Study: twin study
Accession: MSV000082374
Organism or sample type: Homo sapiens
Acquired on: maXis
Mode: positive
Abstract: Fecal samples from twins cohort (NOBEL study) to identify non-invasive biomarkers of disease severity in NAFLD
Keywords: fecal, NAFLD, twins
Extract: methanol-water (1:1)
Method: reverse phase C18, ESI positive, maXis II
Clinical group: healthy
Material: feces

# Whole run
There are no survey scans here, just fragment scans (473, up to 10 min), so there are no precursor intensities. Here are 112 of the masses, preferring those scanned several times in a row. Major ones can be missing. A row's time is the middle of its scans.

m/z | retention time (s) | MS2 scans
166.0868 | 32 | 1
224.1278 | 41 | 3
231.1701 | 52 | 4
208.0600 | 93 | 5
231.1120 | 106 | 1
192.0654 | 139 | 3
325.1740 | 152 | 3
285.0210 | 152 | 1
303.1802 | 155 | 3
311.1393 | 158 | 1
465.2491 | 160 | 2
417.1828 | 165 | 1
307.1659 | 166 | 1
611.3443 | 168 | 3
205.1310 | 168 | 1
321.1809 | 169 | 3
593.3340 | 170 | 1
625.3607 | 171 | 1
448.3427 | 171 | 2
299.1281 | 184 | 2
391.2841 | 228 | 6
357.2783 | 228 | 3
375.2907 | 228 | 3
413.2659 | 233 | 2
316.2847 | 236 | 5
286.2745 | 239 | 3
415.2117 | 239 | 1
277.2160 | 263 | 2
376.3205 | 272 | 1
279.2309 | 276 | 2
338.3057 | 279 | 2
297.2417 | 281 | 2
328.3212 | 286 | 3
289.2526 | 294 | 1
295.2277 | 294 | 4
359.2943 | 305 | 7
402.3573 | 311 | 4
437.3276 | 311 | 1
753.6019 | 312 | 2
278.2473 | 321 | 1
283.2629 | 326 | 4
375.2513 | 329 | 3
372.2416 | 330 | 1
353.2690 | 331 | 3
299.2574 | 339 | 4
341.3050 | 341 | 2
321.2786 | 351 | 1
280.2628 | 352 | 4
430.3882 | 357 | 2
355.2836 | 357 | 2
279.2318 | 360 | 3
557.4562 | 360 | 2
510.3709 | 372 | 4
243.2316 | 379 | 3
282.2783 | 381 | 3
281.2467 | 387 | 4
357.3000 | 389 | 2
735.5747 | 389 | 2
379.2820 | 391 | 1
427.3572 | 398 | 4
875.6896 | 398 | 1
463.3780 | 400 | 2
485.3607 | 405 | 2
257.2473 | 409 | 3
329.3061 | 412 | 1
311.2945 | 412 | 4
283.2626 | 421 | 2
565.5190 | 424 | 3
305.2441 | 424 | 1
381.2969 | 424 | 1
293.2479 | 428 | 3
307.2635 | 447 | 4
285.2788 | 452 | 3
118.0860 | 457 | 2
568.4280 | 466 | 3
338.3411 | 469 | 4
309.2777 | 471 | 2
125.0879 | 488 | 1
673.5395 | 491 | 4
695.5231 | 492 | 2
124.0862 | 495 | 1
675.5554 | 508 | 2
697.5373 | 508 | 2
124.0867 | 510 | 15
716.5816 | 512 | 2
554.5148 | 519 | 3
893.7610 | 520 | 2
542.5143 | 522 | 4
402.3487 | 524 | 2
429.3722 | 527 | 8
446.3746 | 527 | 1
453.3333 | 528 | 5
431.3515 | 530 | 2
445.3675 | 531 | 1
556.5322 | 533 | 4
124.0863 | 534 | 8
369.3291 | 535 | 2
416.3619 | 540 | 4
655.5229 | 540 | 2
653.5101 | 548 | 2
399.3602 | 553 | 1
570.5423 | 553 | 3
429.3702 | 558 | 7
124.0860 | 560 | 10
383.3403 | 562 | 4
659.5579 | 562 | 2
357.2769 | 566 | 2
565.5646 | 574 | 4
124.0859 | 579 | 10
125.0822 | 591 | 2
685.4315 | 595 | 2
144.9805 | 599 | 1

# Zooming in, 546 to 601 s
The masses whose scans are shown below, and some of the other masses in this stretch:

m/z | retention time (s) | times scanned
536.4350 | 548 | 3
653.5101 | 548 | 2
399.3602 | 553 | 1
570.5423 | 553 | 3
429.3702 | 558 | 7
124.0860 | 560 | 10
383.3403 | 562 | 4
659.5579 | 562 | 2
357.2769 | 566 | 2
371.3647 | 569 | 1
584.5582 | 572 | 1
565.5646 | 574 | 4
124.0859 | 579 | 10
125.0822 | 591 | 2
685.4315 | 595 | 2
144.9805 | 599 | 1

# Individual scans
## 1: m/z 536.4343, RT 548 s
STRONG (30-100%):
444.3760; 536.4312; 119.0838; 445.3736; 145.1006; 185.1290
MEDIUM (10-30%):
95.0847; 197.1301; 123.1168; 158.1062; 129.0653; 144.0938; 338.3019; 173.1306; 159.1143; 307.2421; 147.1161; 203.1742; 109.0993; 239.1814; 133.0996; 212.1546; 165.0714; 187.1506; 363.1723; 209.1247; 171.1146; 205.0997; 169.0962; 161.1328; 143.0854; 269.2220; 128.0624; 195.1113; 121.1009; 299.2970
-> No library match. Formula: undetermined. By mass alone: 161.1328 C12H17+, 147.1161 C11H15+, 145.1006 C11H13+, 143.0854 C11H11+, 129.0653 C5H9N2O2+, 123.1168 C9H15+, 121.1009 C9H13+, 95.0847 C7H11+.

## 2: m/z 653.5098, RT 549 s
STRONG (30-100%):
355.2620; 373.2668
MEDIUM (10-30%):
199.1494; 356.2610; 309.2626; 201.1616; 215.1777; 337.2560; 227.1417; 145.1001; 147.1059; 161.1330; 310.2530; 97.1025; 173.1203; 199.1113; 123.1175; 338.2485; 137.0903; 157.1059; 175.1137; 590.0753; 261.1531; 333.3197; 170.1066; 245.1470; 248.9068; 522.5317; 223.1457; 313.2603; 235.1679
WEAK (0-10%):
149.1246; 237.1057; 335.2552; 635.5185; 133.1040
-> Tentative composition C42H69O5+. A better scan would help confirm this. Some main peaks are unassigned, so the spectrum may be mixed.

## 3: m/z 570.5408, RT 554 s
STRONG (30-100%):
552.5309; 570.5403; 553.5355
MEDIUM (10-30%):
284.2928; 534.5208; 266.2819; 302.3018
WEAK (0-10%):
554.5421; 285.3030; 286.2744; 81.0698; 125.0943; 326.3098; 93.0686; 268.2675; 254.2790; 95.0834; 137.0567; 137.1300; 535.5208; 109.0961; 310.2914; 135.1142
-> A weak lead: Cer 35:0;O3, C35H71NO4, [M+H]+. (p = 0.51).
Peak formulas, by exact mass: 81.0698 C6H9+; 266.2819 C18H36N+; 284.2928 C18H38NO+; 286.2744 C17H36NO2+; 534.5208 C35H68NO2+ (loss of 2 H2O); 552.5309 C35H70NO3+ (loss of H2O); 570.5403 C35H72NO4+ precursor

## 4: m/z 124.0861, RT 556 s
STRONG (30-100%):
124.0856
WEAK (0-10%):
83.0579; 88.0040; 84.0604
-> The ion is C6H10N3+. A better scan would help confirm this.

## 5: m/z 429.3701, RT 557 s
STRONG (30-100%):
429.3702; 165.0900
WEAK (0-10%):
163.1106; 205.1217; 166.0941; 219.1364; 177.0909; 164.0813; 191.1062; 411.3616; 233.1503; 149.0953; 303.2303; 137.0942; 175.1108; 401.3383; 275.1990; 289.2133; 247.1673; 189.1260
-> The ion is C29H49O2+. (p = 0.98). Class: Prenol lipids.
Structure candidates for C29H48O2 [M+H]+, most likely first: Cc1c(C)c2c(c(C)c1O)CCC(C)(C=CCC(C)CCCC(C)CCCC(C)C)O2 26%; other 74%
Peak formulas, by exact mass: 149.0953 C10H13O+; 163.1106 C11H15O+; 165.0900 C10H13O2+; 177.0909 C11H13O2+; 191.1062 C12H15O2+; 205.1217 C13H17O2+; 219.1364 C14H19O2+; 303.2303 C20H31O2+; 411.3616 C29H47O+ (loss of H2O); 429.3702 C29H49O2+ precursor

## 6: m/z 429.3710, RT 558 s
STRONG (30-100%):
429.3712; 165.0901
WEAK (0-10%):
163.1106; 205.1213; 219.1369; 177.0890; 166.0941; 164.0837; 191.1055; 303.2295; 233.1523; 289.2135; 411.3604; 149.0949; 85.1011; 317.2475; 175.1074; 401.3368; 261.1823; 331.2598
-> The ion is C29H49O2+. (p = 0.99). Class: Prenol lipids.
Structure candidates for C29H48O2 [M+H]+, most likely first: Cc1c(C)c2c(c(C)c1O)C=CC(C)(CCCC(C)CCCC(C)CCCC(C)C)O2 27%; C=C(C)C(CCC(C)CCCC(C)C)CCC1(C)CCc2c(C)c(O)c(C)c(C)c2O1 4%; other 69%
Peak formulas, by exact mass: 149.0949 C10H13O+; 163.1106 C11H15O+; 165.0901 C10H13O2+; 191.1055 C12H15O2+; 205.1213 C13H17O2+; 219.1369 C14H19O2+; 233.1523 C15H21O2+; 289.2135 C19H29O2+; 303.2295 C20H31O2+; 411.3604 C29H47O+ (loss of H2O); 429.3712 C29H49O2+ precursor

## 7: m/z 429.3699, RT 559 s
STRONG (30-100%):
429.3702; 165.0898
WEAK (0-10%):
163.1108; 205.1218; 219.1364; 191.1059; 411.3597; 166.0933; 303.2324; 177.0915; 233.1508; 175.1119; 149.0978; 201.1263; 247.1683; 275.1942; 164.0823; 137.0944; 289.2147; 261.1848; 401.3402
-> The ion is C29H49O2+. (p = 0.99). Class: Prenol lipids.
Structure candidates for C29H48O2 [M+H]+, most likely first: Cc1c(C)c2c(c(C)c1O)C=CC(C)(CCCC(C)CCCC(C)CCCC(C)C)O2 27%; C=C(C)C(CCC(C)CCCC(C)C)CCC1(C)CCc2c(C)c(O)c(C)c(C)c2O1 4%; other 69%
Peak formulas, by exact mass: 163.1108 C11H15O+; 165.0898 C10H13O2+; 175.1119 C12H15O+; 177.0915 C11H13O2+; 191.1059 C12H15O2+; 201.1263 C14H17O+; 205.1218 C13H17O2+; 219.1364 C14H19O2+; 247.1683 C16H23O2+; 303.2324 C20H31O2+; 411.3597 C29H47O+ (loss of H2O); 429.3702 C29H49O2+ precursor

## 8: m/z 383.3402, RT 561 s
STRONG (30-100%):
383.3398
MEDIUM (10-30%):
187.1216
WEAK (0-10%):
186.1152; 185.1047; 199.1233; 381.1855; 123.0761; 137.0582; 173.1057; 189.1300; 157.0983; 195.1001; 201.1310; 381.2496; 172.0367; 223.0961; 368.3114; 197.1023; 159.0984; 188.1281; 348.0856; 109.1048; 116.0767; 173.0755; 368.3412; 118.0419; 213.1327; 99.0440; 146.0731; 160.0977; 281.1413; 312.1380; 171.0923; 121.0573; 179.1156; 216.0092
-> Tentative composition C26H43N2+. A better scan would help confirm this. (p = 0.72).
Peak formulas, by exact mass: 173.1057 C11H13N2+; 186.1152 C12H14N2+•; 187.1216 C12H15N2+; 199.1233 C13H15N2+; 383.3398 C26H43N2+ precursor

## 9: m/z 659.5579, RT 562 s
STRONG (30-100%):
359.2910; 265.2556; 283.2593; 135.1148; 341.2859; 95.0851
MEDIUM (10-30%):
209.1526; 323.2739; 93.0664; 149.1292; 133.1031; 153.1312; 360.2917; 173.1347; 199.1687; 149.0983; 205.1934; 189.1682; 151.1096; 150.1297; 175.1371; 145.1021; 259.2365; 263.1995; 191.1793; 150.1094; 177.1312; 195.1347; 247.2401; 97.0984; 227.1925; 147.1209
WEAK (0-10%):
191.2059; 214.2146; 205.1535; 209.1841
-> Tentative composition C42H75O5+.

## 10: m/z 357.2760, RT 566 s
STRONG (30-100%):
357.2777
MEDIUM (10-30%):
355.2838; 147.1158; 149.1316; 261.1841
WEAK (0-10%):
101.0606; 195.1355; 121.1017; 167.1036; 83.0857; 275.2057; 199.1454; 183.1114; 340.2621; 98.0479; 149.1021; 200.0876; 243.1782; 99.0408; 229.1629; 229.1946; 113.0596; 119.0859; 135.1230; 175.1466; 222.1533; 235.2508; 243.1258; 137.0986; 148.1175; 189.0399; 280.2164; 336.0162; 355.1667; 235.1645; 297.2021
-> Tentative composition C24H37O2+. A better scan would help confirm this.

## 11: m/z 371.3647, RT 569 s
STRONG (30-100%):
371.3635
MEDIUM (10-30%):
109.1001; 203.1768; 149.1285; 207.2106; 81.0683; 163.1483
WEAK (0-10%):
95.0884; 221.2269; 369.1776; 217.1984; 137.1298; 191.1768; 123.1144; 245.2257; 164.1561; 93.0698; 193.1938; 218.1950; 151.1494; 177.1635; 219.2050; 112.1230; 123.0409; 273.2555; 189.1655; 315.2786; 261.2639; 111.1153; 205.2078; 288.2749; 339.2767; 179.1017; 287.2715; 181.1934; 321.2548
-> The ion is C27H47+. A better scan would help confirm this.

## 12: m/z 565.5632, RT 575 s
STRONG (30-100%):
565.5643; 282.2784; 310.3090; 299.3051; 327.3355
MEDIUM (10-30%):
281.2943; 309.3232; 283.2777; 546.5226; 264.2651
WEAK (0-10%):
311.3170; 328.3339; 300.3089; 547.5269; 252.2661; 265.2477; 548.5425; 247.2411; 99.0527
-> [M+H]+ of C36H72N2O2; probably N-[2-(hexadecanoylamino)ethyl]octadecanamide, CCCCCCCCCCCCCCCCCC(=O)NCCNC(=O)CCCCCCCCCCCCCCC or a near isomer. (p = 0.72).
Peak formulas, by exact mass: 252.2661 C17H34N+; 281.2943 C18H37N2+; 282.2784 C18H36NO+; 299.3051 C18H39N2O+; 310.3090 C20H40NO+; 327.3355 C20H43N2O+; 565.5643 C36H73N2O2+ precursor

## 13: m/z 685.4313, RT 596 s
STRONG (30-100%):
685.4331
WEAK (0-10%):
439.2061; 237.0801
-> The ion is C42H63NaO4P+. Another ion of the same compound would help confirm this.

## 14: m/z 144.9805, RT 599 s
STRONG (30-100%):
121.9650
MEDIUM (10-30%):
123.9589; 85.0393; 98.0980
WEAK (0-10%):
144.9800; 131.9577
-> Tentative composition C2H7ClO3P+. A better scan would help confirm this. Some main peaks are unassigned, so the spectrum may be mixed.

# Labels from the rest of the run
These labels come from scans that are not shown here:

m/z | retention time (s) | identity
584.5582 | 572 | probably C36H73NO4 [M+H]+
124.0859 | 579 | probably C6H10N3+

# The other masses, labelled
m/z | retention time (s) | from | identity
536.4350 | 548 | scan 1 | no label
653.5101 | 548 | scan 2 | tentatively C42H69O5+ (the spectrum may be mixed)
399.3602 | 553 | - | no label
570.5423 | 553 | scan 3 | tentatively Cer 35:0;O3, C35H71NO4 [M+H]+
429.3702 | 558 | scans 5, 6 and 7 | C29H49O2+
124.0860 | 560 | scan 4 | probably C6H10N3+
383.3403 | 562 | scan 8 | tentatively C26H43N2+
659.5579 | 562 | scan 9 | tentatively C42H75O5+
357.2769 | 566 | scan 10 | tentatively C24H37O2+
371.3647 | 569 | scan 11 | probably C27H47+
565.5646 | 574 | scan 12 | likely N-[2-(hexadecanoylamino)ethyl]octadecanamide or an isomer, C36H72N2O2 [M+H]+, usually a lab contaminant
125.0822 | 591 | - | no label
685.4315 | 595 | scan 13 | probably C42H63NaO4P+
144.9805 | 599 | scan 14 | tentatively C2H7ClO3P+ (the spectrum may be mixed)